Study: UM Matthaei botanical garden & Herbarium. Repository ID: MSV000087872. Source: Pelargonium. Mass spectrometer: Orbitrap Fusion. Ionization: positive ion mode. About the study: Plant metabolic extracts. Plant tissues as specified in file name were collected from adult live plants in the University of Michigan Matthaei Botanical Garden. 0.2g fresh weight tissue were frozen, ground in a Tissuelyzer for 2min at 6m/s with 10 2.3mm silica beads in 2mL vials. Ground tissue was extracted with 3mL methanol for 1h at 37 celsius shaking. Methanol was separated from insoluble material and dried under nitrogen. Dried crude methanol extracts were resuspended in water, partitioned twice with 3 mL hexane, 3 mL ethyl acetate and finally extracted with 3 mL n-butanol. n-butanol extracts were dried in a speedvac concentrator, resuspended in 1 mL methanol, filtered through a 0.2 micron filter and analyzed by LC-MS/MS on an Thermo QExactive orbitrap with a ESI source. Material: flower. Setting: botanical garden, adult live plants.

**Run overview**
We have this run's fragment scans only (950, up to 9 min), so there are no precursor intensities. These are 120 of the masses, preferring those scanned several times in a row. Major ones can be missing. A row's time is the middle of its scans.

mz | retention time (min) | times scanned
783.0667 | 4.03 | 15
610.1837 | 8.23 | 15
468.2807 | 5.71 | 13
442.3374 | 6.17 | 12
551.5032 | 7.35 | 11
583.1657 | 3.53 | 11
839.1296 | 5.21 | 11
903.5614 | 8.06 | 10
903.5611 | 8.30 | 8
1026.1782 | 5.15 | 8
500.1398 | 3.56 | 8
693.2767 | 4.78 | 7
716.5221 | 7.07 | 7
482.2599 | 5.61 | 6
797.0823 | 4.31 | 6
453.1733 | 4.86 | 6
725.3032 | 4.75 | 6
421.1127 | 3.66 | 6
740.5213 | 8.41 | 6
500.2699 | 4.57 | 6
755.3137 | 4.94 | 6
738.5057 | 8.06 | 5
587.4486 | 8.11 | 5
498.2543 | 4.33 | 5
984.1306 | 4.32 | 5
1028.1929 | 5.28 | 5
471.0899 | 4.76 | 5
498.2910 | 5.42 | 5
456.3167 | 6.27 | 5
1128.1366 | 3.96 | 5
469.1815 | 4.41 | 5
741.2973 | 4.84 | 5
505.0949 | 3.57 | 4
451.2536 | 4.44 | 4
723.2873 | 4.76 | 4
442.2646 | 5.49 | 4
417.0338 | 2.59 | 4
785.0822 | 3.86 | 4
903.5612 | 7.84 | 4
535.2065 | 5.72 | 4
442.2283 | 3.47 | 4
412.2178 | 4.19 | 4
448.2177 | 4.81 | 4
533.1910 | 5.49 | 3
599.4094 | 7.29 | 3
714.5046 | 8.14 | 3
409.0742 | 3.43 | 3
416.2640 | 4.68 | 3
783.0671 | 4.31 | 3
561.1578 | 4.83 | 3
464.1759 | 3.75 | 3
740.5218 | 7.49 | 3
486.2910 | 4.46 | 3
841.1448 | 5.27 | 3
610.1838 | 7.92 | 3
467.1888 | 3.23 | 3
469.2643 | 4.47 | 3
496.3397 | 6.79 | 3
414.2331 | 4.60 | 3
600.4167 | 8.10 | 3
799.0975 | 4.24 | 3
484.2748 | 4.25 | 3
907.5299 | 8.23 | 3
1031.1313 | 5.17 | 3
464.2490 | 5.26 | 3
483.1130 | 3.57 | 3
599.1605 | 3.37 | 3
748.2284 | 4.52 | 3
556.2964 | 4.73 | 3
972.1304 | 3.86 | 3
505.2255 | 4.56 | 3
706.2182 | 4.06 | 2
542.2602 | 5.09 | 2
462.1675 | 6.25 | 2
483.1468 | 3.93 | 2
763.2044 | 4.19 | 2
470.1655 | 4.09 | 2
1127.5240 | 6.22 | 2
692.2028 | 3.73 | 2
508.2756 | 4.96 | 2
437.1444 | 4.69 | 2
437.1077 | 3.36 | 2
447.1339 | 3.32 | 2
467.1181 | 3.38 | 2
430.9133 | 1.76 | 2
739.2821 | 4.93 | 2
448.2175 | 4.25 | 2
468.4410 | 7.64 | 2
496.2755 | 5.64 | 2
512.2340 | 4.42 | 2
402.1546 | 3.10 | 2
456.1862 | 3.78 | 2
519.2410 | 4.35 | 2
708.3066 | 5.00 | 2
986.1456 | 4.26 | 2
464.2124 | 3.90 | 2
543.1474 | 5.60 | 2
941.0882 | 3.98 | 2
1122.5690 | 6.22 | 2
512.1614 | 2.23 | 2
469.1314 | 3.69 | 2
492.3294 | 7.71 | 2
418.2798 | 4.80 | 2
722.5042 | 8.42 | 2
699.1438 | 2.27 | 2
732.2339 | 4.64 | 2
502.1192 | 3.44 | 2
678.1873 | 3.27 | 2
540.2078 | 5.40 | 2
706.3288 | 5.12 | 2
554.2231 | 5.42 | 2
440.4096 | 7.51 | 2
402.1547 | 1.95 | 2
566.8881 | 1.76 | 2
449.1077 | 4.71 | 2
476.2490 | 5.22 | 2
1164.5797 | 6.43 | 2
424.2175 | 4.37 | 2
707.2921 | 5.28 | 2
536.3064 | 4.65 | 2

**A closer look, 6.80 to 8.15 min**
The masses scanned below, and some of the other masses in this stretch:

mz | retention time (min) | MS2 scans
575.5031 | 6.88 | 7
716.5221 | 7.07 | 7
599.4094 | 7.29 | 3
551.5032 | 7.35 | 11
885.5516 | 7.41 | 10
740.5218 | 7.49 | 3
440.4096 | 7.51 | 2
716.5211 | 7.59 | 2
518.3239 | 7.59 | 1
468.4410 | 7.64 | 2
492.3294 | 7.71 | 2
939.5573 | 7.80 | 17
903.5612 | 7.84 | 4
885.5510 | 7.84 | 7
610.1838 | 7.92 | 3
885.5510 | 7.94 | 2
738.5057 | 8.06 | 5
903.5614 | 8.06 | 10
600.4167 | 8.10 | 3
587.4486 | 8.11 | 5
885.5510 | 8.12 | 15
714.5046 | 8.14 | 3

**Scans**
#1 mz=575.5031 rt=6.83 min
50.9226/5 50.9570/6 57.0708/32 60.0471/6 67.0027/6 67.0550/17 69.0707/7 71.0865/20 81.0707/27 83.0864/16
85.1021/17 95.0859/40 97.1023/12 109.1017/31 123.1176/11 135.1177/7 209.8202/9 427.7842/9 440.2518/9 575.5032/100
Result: C37H67O4+; most likely C37H68O5 as [M+H-H2O]+. No structure assigned. Estimated probability 0.90. Class: Glycerolipids.
Peaks: 575.5032 = C37H67O4+ (precursor); 135.1177 = C10H15+; 123.1176 = C9H15+; 109.1017 = C8H13+; 95.0859 = C7H11+; 85.1021 = C6H13+; 83.0864 = C6H11+; 81.0707 = C6H9+; 71.0865 = C5H11+; 69.0707 = C5H9+; 67.0550 = C5H7+; 57.0708 = C4H9+

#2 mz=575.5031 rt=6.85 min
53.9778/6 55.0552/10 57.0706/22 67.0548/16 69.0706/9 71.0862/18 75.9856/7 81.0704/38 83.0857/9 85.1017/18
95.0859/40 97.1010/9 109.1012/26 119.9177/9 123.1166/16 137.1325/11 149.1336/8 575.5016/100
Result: C37H67O4+; most likely C37H68O5 as [M+H-H2O]+. No structure assigned. Estimated probability 0.80.
Peaks: 575.5016 = C37H67O4+ (precursor); 137.1325 = C10H17+; 123.1166 = C9H15+; 109.1012 = C8H13+; 97.1010 = C7H13+; 95.0859 = C7H11+; 85.1017 = C6H13+; 83.0857 = C6H11+; 81.0704 = C6H9+; 71.0862 = C5H11+; 69.0706 = C5H9+; 67.0548 = C5H7+; 57.0706 = C4H9+; 55.0552 = C4H7+

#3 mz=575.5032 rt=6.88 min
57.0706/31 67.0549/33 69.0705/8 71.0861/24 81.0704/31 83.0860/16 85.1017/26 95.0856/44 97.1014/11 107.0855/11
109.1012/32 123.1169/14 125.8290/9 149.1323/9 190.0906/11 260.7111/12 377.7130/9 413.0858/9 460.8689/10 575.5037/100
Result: C37H67O4+; most likely C37H68O5 as [M+H-H2O]+. No structure assigned. Estimated probability 0.90. Class: Glycerolipids.
Peaks: 575.5037 = C37H67O4+ (precursor); 149.1323 = C11H17+; 123.1169 = C9H15+; 109.1012 = C8H13+; 107.0855 = C8H11+; 97.1014 = C7H13+; 95.0856 = C7H11+; 85.1017 = C6H13+; 83.0860 = C6H11+; 81.0704 = C6H9+; 71.0861 = C5H11+; 69.0705 = C5H9+; 67.0549 = C5H7+; 57.0706 = C4H9+

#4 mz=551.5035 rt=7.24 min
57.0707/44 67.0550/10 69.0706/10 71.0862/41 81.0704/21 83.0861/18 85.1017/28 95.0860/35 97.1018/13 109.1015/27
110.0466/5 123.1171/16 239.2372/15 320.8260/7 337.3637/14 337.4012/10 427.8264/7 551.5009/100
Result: Ion formula probably C35H67O4+.
Peaks: 551.5009 = C35H67O4+ (precursor); 239.2372 = C16H31O+; 123.1171 = C9H15+; 109.1015 = C8H13+; 97.1018 = C7H13+; 95.0860 = C7H11+; 85.1017 = C6H13+; 83.0861 = C6H11+; 81.0704 = C6H9+; 71.0862 = C5H11+; 69.0706 = C5H9+; 67.0550 = C5H7+; 57.0707 = C4H9+

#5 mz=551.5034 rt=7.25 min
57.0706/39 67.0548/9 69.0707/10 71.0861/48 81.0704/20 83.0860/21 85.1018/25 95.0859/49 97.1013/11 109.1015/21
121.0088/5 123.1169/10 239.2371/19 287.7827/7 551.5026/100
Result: Ion formula probably C35H67O4+.
Peaks: 551.5026 = C35H67O4+ (precursor); 239.2371 = C16H31O+; 123.1169 = C9H15+; 109.1015 = C8H13+; 97.1013 = C7H13+; 95.0859 = C7H11+; 85.1018 = C6H13+; 83.0860 = C6H11+; 81.0704 = C6H9+; 71.0861 = C5H11+; 69.0707 = C5H9+; 67.0548 = C5H7+; 57.0706 = C4H9+

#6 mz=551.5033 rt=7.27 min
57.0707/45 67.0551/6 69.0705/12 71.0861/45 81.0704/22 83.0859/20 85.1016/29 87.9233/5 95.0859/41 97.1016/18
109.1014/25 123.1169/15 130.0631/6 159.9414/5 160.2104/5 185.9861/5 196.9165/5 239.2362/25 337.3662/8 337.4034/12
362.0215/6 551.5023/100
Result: Ion formula probably C35H67O4+.
Peaks: 551.5023 = C35H67O4+ (precursor); 239.2362 = C16H31O+; 123.1169 = C9H15+; 109.1014 = C8H13+; 97.1016 = C7H13+; 95.0859 = C7H11+; 85.1016 = C6H13+; 83.0859 = C6H11+; 81.0704 = C6H9+; 71.0861 = C5H11+; 69.0705 = C5H9+; 67.0551 = C5H7+; 57.0707 = C4H9+

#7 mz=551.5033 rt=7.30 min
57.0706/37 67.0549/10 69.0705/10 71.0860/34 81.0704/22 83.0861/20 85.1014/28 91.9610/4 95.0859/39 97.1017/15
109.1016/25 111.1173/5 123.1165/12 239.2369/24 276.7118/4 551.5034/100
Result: Ion formula probably C35H67O4+.
Peaks: 551.5034 = C35H67O4+ (precursor); 239.2369 = C16H31O+; 123.1165 = C9H15+; 111.1173 = C8H15+; 109.1016 = C8H13+; 97.1017 = C7H13+; 95.0859 = C7H11+; 85.1014 = C6H13+; 83.0861 = C6H11+; 81.0704 = C6H9+; 71.0860 = C5H11+; 69.0705 = C5H9+; 67.0549 = C5H7+; 57.0706 = C4H9+

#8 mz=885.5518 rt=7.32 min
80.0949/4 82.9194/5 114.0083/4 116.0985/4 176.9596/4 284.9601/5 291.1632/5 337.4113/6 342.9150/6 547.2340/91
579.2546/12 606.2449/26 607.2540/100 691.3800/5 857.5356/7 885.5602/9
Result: [M+H]+ of C55H72N4O6; a weak lead is Pheophytin-b, C=Cc1c(C)c2cc3nc(c4c5[nH]c(cc6nc(cc1[nH]2)C(C=O)=C6CC)c(C)c5C(=O)C4C(=O)OC)C(CCC(=O)OCC=C(C)CCCC(C)CCCC(C)CCCC(C)C)C3C or something close to it. Estimated probability 0.64. Class: Tetrapyrroles and derivatives.
Peaks: 885.5602 = C55H73N4O6+ (precursor); 607.2540 = C35H35N4O6+; 547.2340 = C33H31N4O4+

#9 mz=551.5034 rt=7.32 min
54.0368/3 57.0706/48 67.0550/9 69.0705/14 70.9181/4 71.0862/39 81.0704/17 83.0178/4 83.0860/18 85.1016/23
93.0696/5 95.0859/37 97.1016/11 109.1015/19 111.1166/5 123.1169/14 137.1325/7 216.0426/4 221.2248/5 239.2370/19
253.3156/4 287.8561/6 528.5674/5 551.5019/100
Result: Ion formula probably C35H67O4+.
Peaks: 551.5019 = C35H67O4+ (precursor); 239.2370 = C16H31O+; 137.1325 = C10H17+; 123.1169 = C9H15+; 111.1166 = C8H15+; 109.1015 = C8H13+; 97.1016 = C7H13+; 95.0859 = C7H11+; 93.0696 = C7H9+; 85.1016 = C6H13+; 83.0860 = C6H11+; 81.0704 = C6H9+; 71.0862 = C5H11+; 69.0705 = C5H9+; 67.0550 = C5H7+; 57.0706 = C4H9+

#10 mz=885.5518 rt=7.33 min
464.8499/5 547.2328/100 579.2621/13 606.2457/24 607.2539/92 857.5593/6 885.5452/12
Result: [M+H]+ of C55H72N4O6; a weak lead is Pheophytin-b, C=Cc1c(C)c2cc3nc(c4c5[nH]c(cc6nc(cc1[nH]2)C(C=O)=C6CC)c(C)c5C(=O)C4C(=O)OC)C(CCC(=O)OCC=C(C)CCCC(C)CCCC(C)CCCC(C)C)C3C or something close to it. Estimated probability 0.67. Class: Tetrapyrroles and derivatives.
Peaks: 885.5452 = C55H73N4O6+ (precursor); 857.5593 = C54H73N4O5+ loss of CO; 607.2539 = C35H35N4O6+; 606.2457 = C35H34N4O6+•; 547.2328 = C33H31N4O4+

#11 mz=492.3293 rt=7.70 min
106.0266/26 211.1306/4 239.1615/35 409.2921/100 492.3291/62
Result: Formula candidates: C26H47NNaO6+ 0.22.

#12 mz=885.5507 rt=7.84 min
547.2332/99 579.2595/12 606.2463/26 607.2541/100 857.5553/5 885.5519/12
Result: [M+H]+ of C55H72N4O6; a weak lead is Pheophytin-b, C=Cc1c(C)c2cc3nc(c4c5[nH]c(cc6nc(cc1[nH]2)C(C=O)=C6CC)c(C)c5C(=O)C4C(=O)OC)C(CCC(=O)OCC=C(C)CCCC(C)CCCC(C)CCCC(C)C)C3C or something close to it. Estimated probability 0.67. Class: Tetrapyrroles and derivatives.
Peaks: 885.5519 = C55H73N4O6+ (precursor); 857.5553 = C54H73N4O5+ loss of CO; 607.2541 = C35H35N4O6+; 606.2463 = C35H34N4O6+•; 579.2595 = C34H35N4O5+; 547.2332 = C33H31N4O4+

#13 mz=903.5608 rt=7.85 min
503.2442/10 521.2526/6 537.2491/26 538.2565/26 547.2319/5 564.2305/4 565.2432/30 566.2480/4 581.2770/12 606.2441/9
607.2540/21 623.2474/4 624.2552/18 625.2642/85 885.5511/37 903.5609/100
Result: [M+H]+ of C55H74N4O7; a weak lead is C=Cc1c(C)c2cc3nc(c4c5nc(cc6[nH]c(cc1[nH]2)c(C)c6CC)C(C)=C5C(=O)OC4(O)C(=O)OC)C(CCC(=O)OCC=C(C)CCCC(C)CCCC(C)CCCC(C)C)C3C or something close to it. Estimated probability 0.63. Class: Tetrapyrroles and derivatives.
Peaks: 903.5609 = C55H75N4O7+ (precursor); 885.5511 = C55H73N4O6+ loss of H2O; 625.2642 = C35H37N4O7+; 607.2540 = C35H35N4O6+; 581.2770 = C34H37N4O5+; 565.2432 = C33H33N4O5+; 538.2565 = C29H36N3O7+; 537.2491 = C32H33N4O4+; 521.2526 = C31H37O7+

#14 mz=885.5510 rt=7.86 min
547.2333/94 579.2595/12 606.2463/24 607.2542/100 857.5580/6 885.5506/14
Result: [M+H]+ of C55H72N4O6; a weak lead is Pheophytin-b, C=Cc1c(C)c2cc3nc(c4c5[nH]c(cc6nc(cc1[nH]2)C(C=O)=C6CC)c(C)c5C(=O)C4C(=O)OC)C(CCC(=O)OCC=C(C)CCCC(C)CCCC(C)CCCC(C)C)C3C or something close to it. Estimated probability 0.67. Class: Tetrapyrroles and derivatives.
Peaks: 885.5506 = C55H73N4O6+ (precursor); 857.5580 = C54H73N4O5+ loss of CO; 607.2542 = C35H35N4O6+; 606.2463 = C35H34N4O6+•; 579.2595 = C34H35N4O5+; 547.2333 = C33H31N4O4+

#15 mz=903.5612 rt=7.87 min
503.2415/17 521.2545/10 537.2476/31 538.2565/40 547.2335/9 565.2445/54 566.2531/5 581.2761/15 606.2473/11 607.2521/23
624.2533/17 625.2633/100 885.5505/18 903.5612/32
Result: Ion formula probably C55H75N4O7+. Estimated probability 0.75. Class: Tetrapyrroles and derivatives.
Peaks: 903.5612 = C55H75N4O7+ (precursor); 885.5505 = C55H73N4O6+ loss of H2O; 581.2761 = C34H37N4O5+; 566.2531 = C35H36NO6+; 565.2445 = C33H33N4O5+; 547.2335 = C33H31N4O4+; 538.2565 = C29H36N3O7+; 537.2476 = C29H35N3O7+•

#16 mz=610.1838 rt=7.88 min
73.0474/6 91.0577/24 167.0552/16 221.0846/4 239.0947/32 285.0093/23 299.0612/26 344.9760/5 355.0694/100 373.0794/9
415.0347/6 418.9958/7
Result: Reads as siloxane background ion. Estimated probability 0.95.

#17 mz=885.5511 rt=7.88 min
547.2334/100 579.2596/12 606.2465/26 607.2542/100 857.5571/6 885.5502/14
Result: [M+H]+ of C55H72N4O6; a weak lead is Pheophytin-b, C=Cc1c(C)c2cc3nc(c4c5[nH]c(cc6nc(cc1[nH]2)C(C=O)=C6CC)c(C)c5C(=O)C4C(=O)OC)C(CCC(=O)OCC=C(C)CCCC(C)CCCC(C)CCCC(C)C)C3C or something close to it. Estimated probability 0.67. Class: Tetrapyrroles and derivatives.
Peaks: 885.5502 = C55H73N4O6+ (precursor); 857.5571 = C54H73N4O5+ loss of CO; 607.2542 = C35H35N4O6+; 606.2465 = C35H34N4O6+•; 579.2596 = C34H35N4O5+; 547.2334 = C33H31N4O4+

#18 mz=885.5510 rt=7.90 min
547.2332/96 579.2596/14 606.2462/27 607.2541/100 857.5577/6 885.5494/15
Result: [M+H]+ of C55H72N4O6; a weak lead is Pheophytin-b, C=Cc1c(C)c2cc3nc(c4c5[nH]c(cc6nc(cc1[nH]2)C(C=O)=C6CC)c(C)c5C(=O)C4C(=O)OC)C(CCC(=O)OCC=C(C)CCCC(C)CCCC(C)CCCC(C)C)C3C or something close to it. Estimated probability 0.67. Class: Tetrapyrroles and derivatives.
Peaks: 885.5494 = C55H73N4O6+ (precursor); 857.5577 = C54H73N4O5+ loss of CO; 607.2541 = C35H35N4O6+; 606.2462 = C35H34N4O6+•; 579.2596 = C34H35N4O5+; 547.2332 = C33H31N4O4+

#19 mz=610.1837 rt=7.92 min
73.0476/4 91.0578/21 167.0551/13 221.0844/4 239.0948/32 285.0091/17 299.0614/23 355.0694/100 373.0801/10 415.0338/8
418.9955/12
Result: Reads as siloxane background ion. Estimated probability 0.95.

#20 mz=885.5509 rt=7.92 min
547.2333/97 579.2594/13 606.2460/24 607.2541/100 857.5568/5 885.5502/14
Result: [M+H]+ of C55H72N4O6; a weak lead is Pheophytin-b, C=Cc1c(C)c2cc3nc(c4c5[nH]c(cc6nc(cc1[nH]2)C(C=O)=C6CC)c(C)c5C(=O)C4C(=O)OC)C(CCC(=O)OCC=C(C)CCCC(C)CCCC(C)CCCC(C)C)C3C or something close to it. Estimated probability 0.67. Class: Tetrapyrroles and derivatives.
Peaks: 885.5502 = C55H73N4O6+ (precursor); 857.5568 = C54H73N4O5+ loss of CO; 607.2541 = C35H35N4O6+; 606.2460 = C35H34N4O6+•; 579.2594 = C34H35N4O5+; 547.2333 = C33H31N4O4+

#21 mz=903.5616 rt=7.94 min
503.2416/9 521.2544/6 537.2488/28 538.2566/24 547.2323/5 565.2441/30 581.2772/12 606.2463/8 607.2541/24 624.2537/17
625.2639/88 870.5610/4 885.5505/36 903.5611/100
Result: [M+H]+ of C55H74N4O7; a weak lead is C=Cc1c(C)c2cc3nc(c4c5nc(cc6[nH]c(cc1[nH]2)c(C)c6CC)C(C)=C5C(=O)OC4(O)C(=O)OC)C(CCC(=O)OCC=C(C)CCCC(C)CCCC(C)CCCC(C)C)C3C or something close to it. Estimated probability 0.62. Class: Tetrapyrroles and derivatives.
Peaks: 903.5611 = C55H75N4O7+ (precursor); 885.5505 = C55H73N4O6+ loss of H2O; 625.2639 = C35H37N4O7+; 607.2541 = C35H35N4O6+; 581.2772 = C34H37N4O5+; 565.2441 = C33H33N4O5+; 538.2566 = C29H36N3O7+; 537.2488 = C32H33N4O4+

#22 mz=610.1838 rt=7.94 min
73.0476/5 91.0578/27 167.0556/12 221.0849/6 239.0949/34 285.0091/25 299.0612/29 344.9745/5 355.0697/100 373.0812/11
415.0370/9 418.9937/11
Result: Reads as siloxane background ion. Estimated probability 0.95.

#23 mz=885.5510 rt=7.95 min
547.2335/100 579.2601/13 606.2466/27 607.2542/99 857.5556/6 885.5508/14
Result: [M+H]+ of C55H72N4O6; a weak lead is Pheophytin-b, C=Cc1c(C)c2cc3nc(c4c5[nH]c(cc6nc(cc1[nH]2)C(C=O)=C6CC)c(C)c5C(=O)C4C(=O)OC)C(CCC(=O)OCC=C(C)CCCC(C)CCCC(C)CCCC(C)C)C3C or something close to it. Estimated probability 0.67. Class: Tetrapyrroles and derivatives.
Peaks: 885.5508 = C55H73N4O6+ (precursor); 857.5556 = C54H73N4O5+ loss of CO; 607.2542 = C35H35N4O6+; 606.2466 = C35H34N4O6+•; 579.2601 = C34H35N4O5+; 547.2335 = C33H31N4O4+

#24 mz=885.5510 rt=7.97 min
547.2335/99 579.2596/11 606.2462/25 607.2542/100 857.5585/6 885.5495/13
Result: [M+H]+ of C55H72N4O6; a weak lead is Pheophytin-b, C=Cc1c(C)c2cc3nc(c4c5[nH]c(cc6nc(cc1[nH]2)C(C=O)=C6CC)c(C)c5C(=O)C4C(=O)OC)C(CCC(=O)OCC=C(C)CCCC(C)CCCC(C)CCCC(C)C)C3C or something close to it. Estimated probability 0.67. Class: Tetrapyrroles and derivatives.
Peaks: 885.5495 = C55H73N4O6+ (precursor); 857.5585 = C54H73N4O5+ loss of CO; 607.2542 = C35H35N4O6+; 606.2462 = C35H34N4O6+•; 579.2596 = C34H35N4O5+; 547.2335 = C33H31N4O4+

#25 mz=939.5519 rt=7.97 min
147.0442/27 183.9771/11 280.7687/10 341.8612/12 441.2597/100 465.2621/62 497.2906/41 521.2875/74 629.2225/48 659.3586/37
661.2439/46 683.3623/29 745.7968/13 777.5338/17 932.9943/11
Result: Ion formula probably C49H80NO16+. What was isolated is the M+1 isotope of that ion.

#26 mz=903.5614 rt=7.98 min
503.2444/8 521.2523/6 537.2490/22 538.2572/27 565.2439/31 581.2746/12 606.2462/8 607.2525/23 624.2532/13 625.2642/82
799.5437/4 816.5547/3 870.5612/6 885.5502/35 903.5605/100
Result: [M+H]+ of C55H74N4O7; a weak lead is C=Cc1c(C)c2cc3nc(c4c5nc(cc6[nH]c(cc1[nH]2)c(C)c6CC)C(C)=C5C(=O)OC4(O)C(=O)OC)C(CCC(=O)OCC=C(C)CCCC(C)CCCC(C)CCCC(C)C)C3C or something close to it. Estimated probability 0.62. Class: Tetrapyrroles and derivatives.
Peaks: 903.5605 = C55H75N4O7+ (precursor); 885.5502 = C55H73N4O6+ loss of H2O; 799.5437 = C53H71N2O4+ loss of C2H4N2O3; 625.2642 = C35H37N4O7+; 581.2746 = C34H37N4O5+; 565.2439 = C33H33N4O5+; 537.2490 = C32H33N4O4+

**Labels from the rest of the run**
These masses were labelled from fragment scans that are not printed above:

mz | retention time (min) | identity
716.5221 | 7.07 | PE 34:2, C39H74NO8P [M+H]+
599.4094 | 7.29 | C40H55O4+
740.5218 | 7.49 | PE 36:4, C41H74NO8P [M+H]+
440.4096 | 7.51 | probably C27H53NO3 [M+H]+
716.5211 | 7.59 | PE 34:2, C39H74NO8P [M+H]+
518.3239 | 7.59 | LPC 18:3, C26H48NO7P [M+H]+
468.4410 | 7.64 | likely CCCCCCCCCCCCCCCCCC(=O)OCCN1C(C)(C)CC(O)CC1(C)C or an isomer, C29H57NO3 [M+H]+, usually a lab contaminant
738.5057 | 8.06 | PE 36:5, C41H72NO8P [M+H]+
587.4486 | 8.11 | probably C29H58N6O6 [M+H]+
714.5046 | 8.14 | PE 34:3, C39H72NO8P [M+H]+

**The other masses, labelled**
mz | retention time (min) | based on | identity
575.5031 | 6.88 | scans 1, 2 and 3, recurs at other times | probably C37H68O5 [M+H-H2O]+ (perhaps background, or a peak's tail)
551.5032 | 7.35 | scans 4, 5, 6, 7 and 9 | tentatively C35H67O4+
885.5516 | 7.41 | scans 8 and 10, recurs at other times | tentatively Pheophytin-b or an isomer, C55H72N4O6 [M+H]+ (perhaps background, or a peak's tail)
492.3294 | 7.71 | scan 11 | not assigned
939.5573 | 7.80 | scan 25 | perhaps an isotope peak of C49H80NO16+
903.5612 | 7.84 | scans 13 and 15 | tentatively C=Cc1c(C)c2cc3nc(c4c5nc(cc6[nH]c(cc1[nH]2)c(C)c6CC)C(C)=C5C(=O)OC4(O)C(=O)OC)C(CCC(=O)OCC=C(C)CCCC(C)CCCC(C)CCCC(C)C)C3C or an isomer, C55H74N4O7 [M+H]+
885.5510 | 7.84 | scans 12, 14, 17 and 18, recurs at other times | tentatively Pheophytin-b or an isomer, C55H72N4O6 [M+H]+ (perhaps background, or a peak's tail)
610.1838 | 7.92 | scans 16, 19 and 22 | probably a siloxane background ion
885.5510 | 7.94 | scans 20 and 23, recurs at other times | tentatively Pheophytin-b or an isomer, C55H72N4O6 [M+H]+ (perhaps background, or a peak's tail)
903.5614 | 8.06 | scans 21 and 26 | tentatively C=Cc1c(C)c2cc3nc(c4c5nc(cc6[nH]c(cc1[nH]2)c(C)c6CC)C(C)=C5C(=O)OC4(O)C(=O)OC)C(CCC(=O)OCC=C(C)CCCC(C)CCCC(C)CCCC(C)C)C3C or an isomer, C55H74N4O7 [M+H]+
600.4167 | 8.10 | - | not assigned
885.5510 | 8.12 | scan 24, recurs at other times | tentatively Pheophytin-b or an isomer, C55H72N4O6 [M+H]+ (perhaps background, or a peak's tail)